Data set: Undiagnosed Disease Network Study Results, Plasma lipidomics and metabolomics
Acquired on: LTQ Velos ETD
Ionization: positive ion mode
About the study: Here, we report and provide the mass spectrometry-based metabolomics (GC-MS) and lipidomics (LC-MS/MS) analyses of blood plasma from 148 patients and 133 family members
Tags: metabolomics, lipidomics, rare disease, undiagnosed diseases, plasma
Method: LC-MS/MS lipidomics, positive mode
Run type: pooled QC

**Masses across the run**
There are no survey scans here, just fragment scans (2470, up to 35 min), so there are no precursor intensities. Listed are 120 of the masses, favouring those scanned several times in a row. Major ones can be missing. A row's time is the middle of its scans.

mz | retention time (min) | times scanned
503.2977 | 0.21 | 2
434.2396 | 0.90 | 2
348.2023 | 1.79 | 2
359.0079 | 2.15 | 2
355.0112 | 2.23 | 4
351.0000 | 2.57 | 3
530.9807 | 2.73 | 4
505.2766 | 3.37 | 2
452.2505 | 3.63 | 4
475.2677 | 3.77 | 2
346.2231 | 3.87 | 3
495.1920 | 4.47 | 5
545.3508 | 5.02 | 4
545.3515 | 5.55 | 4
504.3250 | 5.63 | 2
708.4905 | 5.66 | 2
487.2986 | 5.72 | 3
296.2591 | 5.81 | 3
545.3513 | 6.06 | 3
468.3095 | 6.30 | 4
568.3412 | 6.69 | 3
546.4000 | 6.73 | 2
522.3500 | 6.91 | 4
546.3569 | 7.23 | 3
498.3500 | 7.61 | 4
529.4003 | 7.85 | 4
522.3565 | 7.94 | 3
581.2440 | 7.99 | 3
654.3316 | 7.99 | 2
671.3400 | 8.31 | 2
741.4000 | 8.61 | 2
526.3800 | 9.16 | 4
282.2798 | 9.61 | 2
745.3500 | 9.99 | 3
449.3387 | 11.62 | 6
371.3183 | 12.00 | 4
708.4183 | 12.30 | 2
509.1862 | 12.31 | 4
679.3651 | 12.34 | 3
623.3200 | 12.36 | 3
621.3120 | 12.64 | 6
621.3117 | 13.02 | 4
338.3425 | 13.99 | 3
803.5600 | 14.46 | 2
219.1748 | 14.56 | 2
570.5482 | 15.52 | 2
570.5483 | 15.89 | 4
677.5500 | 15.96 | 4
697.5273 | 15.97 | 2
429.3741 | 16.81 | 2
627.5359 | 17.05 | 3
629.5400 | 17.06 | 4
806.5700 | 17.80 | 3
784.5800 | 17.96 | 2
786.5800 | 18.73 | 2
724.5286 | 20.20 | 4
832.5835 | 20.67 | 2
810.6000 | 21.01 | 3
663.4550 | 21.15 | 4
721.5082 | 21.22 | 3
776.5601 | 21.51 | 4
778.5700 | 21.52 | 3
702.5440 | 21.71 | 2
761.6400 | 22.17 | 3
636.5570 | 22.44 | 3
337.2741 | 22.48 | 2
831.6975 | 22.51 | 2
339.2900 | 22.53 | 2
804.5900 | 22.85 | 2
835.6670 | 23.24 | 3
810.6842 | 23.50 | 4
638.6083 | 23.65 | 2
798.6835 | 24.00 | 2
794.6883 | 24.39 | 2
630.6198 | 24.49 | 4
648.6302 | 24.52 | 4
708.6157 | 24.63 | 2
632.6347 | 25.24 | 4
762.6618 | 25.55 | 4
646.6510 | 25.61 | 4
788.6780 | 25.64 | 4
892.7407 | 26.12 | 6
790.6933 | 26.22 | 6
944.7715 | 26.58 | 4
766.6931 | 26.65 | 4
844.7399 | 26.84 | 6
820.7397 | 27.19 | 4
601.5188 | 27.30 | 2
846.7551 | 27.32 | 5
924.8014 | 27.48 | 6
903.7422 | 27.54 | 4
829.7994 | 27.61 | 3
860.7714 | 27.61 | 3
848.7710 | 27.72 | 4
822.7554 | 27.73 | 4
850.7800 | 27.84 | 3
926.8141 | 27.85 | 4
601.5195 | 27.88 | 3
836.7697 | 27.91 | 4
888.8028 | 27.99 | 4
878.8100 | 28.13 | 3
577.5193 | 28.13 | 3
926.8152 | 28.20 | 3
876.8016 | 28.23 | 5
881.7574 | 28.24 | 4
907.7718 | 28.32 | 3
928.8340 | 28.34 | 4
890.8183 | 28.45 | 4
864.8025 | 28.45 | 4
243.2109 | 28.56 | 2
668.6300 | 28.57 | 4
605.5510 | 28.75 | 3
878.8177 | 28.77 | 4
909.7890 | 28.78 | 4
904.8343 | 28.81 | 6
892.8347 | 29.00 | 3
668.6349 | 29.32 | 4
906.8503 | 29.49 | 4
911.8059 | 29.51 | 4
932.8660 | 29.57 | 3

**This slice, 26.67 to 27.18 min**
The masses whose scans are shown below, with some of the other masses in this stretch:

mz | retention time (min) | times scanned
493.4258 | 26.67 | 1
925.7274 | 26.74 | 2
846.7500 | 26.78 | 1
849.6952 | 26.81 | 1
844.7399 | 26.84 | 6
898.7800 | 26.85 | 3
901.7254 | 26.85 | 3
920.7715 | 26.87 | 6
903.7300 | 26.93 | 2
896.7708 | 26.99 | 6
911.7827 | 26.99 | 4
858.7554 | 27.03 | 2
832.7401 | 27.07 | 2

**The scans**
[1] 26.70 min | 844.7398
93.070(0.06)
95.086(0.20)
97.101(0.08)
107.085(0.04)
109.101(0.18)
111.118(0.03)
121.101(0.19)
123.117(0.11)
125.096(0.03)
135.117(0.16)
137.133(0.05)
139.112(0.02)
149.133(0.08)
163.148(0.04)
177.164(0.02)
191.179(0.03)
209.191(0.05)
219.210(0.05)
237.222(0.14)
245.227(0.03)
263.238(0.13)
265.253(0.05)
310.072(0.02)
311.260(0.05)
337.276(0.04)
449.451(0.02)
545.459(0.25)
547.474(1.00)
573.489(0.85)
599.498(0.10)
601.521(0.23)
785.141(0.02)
triacylglycerol; TG 50:4; C53H94O6; [M+NH4]+.
Fragment ions:
- 93.070 C7H9+
- 95.086 C7H11+
- 97.101 C7H13+
- 109.101 C8H13+
- 121.101 C9H13+
- 123.117 C9H15+
- 135.117 C10H15+
- 137.133 C10H17+
- 149.133 C11H17+
- 163.148 C12H19+
- 209.191 C14H25O+
- 219.210 C16H27+
- 237.222 C16H29O+
- 263.238 C18H31O+
- 265.253 C18H33O+
- 311.260 C19H35O3+
- 545.459 C35H61O4+
- 547.474 C35H63O4+
- 573.489 C37H65O4+
- 601.521 C39H69O4+

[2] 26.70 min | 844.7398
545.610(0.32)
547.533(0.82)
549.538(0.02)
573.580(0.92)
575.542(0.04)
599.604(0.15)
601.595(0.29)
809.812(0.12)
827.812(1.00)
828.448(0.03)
Ion formula probably C53H98NO6+.

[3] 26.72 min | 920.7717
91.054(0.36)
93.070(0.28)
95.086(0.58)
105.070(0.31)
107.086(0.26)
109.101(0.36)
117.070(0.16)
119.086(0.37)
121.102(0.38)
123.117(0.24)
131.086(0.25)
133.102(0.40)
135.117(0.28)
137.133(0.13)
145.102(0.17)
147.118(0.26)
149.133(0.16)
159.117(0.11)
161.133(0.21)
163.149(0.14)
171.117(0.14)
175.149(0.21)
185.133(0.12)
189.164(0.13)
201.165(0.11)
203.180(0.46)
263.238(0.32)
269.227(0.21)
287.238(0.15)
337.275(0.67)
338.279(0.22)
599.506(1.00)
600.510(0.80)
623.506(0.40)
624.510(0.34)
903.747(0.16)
Lipid: TG 56:8 (C59H98O6, [M+NH4]+).
Fragment ions:
- 91.054 C7H7+
- 93.070 C7H9+
- 95.086 C7H11+
- 105.070 C8H9+
- 107.086 C8H11+
- 109.101 C8H13+
- 117.070 C9H9+
- 119.086 C9H11+
- 121.102 C9H13+
- 123.117 C9H15+
- 131.086 C10H11+
- 133.102 C10H13+
- 135.117 C10H15+
- 137.133 C10H17+
- 145.102 C11H13+
- 147.118 C11H15+
- 149.133 C11H17+
- 159.117 C12H15+
- 161.133 C12H17+
- 163.149 C12H19+
- 171.117 C13H15+
- 175.149 C13H19+
- 185.133 C14H17+
- 189.164 C14H21+
- 201.165 C15H21+
- 203.180 C15H23+
- 263.238 C18H31O+
- 269.227 C20H29+
- 287.238 C20H31O+
- 337.275 C21H37O3+
- 599.506 C39H67O4+
- 623.506 C41H67O4+
- 624.510 C41H68O4+•
- 903.747 C59H99O6+

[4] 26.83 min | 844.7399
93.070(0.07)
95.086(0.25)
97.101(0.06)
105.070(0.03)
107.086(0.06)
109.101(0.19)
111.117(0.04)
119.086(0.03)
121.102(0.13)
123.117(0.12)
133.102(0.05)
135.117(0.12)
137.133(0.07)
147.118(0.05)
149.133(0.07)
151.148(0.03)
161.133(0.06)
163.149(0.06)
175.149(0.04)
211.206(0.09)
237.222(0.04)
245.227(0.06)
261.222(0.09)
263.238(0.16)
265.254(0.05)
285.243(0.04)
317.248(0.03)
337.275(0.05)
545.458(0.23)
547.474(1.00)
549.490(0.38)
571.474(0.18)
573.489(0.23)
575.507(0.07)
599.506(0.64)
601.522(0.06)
Level 3: TG 50:4 | C53H94O6 | [M+NH4]+.
Fragment ions:
- 93.070 C7H9+
- 95.086 C7H11+
- 97.101 C7H13+
- 107.086 C8H11+
- 109.101 C8H13+
- 111.117 C8H15+
- 121.102 C9H13+
- 123.117 C9H15+
- 133.102 C10H13+
- 135.117 C10H15+
- 137.133 C10H17+
- 147.118 C11H15+
- 149.133 C11H17+
- 161.133 C12H17+
- 163.149 C12H19+
- 211.206 C14H27O+
- 237.222 C16H29O+
- 245.227 C18H29+
- 261.222 C18H29O+
- 263.238 C18H31O+
- 265.254 C18H33O+
- 337.275 C21H37O3+
- 545.458 C35H61O4+
- 547.474 C35H63O4+
- 549.490 C35H65O4+
- 571.474 C37H63O4+
- 573.489 C37H65O4+
- 575.507 C37H67O4+
- 599.506 C39H67O4+
- 601.522 C39H69O4+

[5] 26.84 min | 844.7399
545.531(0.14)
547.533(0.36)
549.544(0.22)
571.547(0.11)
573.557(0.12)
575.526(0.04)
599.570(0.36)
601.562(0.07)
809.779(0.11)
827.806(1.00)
Ion formula C53H98NO6+; adduct and structure open. This scan alone may not settle the call. Much of the strong signal is not assigned to this ion.

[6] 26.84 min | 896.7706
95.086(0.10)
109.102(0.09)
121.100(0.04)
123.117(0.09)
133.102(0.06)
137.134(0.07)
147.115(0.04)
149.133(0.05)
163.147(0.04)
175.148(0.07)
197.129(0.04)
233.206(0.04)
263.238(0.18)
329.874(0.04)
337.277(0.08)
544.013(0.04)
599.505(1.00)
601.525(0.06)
[M+NH4]+ of TG 54:6, C57H98O6 (rule-based lipid annotation). Sum composition; the individual chains are not resolved.
Fragment ions:
- 95.086 C7H11+
- 109.102 C8H13+
- 123.117 C9H15+
- 133.102 C10H13+
- 137.134 C10H17+
- 149.133 C11H17+
- 175.148 C13H19+
- 263.238 C18H31O+
- 599.505 C39H67O4+

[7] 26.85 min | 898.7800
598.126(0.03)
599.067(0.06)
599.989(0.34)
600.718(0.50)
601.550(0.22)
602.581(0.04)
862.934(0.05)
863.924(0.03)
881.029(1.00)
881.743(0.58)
Ion formula probably C57H102NO6+. The selected precursor is its M+2 isotope peak.

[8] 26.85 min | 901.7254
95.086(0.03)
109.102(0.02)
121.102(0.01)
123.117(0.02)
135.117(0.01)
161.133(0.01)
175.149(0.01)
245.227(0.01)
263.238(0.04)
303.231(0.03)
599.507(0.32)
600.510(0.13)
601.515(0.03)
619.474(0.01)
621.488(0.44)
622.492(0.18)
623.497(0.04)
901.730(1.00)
Ion formula probably C57H98NaO6+.
Fragment ions:
- 95.086 C7H11+
- 109.102 C8H13+
- 263.238 C18H31O+
- 303.231 C18H32NaO2+
- 599.507 C39H67O4+
- 901.730 C57H98NaO6+ (precursor)

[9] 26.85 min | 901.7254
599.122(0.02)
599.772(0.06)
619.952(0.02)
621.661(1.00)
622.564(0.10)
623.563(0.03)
Ion formula C57H98NaO6+; adduct and structure open. This scan alone may not settle the call.

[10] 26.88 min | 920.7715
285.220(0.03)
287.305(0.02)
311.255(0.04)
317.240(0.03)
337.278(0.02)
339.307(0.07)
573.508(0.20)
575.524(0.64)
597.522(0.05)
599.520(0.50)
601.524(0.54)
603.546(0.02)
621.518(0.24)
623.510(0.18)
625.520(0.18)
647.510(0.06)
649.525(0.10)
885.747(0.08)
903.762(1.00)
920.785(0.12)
Ion formula probably C59H102NO6+. Confidence 0.82.
Fragment ions:
- 339.307 C25H39+
- 573.508 C34H69O6+
- 575.524 C34H71O6+
- 599.520 C43H67O+
- 625.520 C41H69O4+

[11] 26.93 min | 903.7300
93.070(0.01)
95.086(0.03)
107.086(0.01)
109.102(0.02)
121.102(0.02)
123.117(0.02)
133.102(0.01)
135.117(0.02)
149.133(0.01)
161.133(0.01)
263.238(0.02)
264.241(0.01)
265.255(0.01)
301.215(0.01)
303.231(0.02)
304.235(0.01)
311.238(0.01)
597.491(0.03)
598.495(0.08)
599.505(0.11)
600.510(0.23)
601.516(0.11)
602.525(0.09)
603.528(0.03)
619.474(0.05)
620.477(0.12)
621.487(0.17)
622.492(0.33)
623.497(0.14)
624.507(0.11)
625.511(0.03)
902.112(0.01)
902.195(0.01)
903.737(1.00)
Small ions: 135.117 C10H15+, 121.102 C9H13+, 109.102 C8H13+, 95.086 C7H11+. Formula: undetermined. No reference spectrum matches.

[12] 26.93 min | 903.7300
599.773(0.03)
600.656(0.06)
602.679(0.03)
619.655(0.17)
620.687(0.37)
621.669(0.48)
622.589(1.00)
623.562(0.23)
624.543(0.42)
Ion formula probably C57H98NaO6+.

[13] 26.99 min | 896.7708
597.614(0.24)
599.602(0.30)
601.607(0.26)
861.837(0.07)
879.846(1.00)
Ion formula probably C57H102NO6+. Much of the strong signal is not assigned to this ion.

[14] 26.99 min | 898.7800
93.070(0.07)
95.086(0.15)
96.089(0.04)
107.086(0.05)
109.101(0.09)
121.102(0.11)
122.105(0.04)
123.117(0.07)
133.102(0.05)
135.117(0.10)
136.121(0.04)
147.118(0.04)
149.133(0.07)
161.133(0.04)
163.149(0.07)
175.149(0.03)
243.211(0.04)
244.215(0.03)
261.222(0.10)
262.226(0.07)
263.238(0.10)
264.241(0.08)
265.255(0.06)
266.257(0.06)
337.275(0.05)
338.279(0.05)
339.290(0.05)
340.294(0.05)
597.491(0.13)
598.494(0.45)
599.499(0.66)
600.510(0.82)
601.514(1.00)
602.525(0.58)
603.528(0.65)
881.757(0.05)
Ion formula C57H102NO6+; adduct and structure open. The selected precursor is its M+2 isotope peak.

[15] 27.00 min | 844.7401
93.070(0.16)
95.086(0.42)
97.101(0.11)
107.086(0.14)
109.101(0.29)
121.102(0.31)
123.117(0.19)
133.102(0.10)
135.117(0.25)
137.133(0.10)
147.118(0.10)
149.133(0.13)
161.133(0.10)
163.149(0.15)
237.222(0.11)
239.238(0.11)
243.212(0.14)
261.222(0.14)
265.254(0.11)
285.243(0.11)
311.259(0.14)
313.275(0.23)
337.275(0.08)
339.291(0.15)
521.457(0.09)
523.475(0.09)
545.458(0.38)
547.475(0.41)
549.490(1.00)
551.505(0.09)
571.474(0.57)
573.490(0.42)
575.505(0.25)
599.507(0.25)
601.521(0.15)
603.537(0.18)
Lipid: TG 50:4 (C53H94O6, [M+NH4]+).
Fragment ions:
- 93.070 C7H9+
- 95.086 C7H11+
- 97.101 C7H13+
- 107.086 C8H11+
- 109.101 C8H13+
- 121.102 C9H13+
- 123.117 C9H15+
- 133.102 C10H13+
- 135.117 C10H15+
- 137.133 C10H17+
- 147.118 C11H15+
- 149.133 C11H17+
- 161.133 C12H17+
- 163.149 C12H19+
- 237.222 C16H29O+
- 239.238 C16H31O+
- 243.212 C18H27+
- 261.222 C18H29O+
- 265.254 C18H33O+
- 285.243 C17H33O3+
- 311.259 C19H35O3+
- 313.275 C19H37O3+
- 337.275 C21H37O3+
- 339.291 C21H39O3+
- 521.457 C33H61O4+
- 523.475 C33H63O4+
- 545.458 C35H61O4+
- 547.475 C35H63O4+
- 549.490 C35H65O4+
- 551.505 C35H67O4+
- 571.474 C37H63O4+
- 573.490 C37H65O4+
- 575.505 C37H67O4+
- 599.507 C39H67O4+
- 601.521 C39H69O4+
- 603.537 C39H71O4+

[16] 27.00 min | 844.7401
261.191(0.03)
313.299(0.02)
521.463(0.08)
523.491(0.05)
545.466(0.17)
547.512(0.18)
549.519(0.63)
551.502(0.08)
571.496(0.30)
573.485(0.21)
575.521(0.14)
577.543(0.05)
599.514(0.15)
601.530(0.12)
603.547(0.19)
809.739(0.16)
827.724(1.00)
Ion formula C53H98NO6+; adduct and structure open. This scan alone may not settle the call.

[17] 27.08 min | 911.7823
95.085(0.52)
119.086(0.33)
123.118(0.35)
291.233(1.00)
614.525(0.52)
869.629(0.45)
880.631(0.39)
Ion formula probably C57H103N2O6+. This ion alone may not settle the call. Confidence 0.63.
Fragment ions:
- 95.085 C7H11+
- 119.086 C9H11+
- 123.118 C9H15+
- 291.233 C19H31O2+

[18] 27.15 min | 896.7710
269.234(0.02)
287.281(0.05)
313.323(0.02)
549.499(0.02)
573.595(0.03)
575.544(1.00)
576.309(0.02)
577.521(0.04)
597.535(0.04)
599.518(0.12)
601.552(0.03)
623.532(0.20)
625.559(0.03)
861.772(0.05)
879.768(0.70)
Ion formula C57H102NO6+; adduct and structure open. Confidence 0.94. Class: Glycerolipids.
Fragment ions:
- 623.532 C41H69NO3+•
- 879.768 C57H101NO5+•

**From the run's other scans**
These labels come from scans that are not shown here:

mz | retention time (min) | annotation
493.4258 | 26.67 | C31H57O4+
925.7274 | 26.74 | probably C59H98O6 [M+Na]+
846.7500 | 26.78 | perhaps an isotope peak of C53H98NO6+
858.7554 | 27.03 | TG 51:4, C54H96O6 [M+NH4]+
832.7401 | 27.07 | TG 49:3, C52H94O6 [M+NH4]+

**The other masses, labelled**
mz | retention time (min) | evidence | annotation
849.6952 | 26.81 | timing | probably [M+Na]+ of the molecule that gives 844.7399 (TG 50:4)
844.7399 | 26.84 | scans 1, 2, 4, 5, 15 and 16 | TG 50:4, C53H94O6 [M+NH4]+
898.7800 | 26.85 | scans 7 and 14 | perhaps an isotope peak of C57H102NO6+
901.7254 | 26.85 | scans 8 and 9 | tentatively C57H98NaO6+
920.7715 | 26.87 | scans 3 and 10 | TG 56:8, C59H98O6 [M+NH4]+
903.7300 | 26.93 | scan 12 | perhaps an isotope peak of C57H98NaO6+
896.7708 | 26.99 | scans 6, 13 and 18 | TG 54:6, C57H98O6 [M+NH4]+
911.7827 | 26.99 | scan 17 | tentatively C57H103N2O6+

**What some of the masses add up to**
- At 26.84 min, 2 masses probably come from one molecule, TG 50:4 (C53H94O6): 844.7399 [M+NH4]+ and 849.6952 [M+Na]+.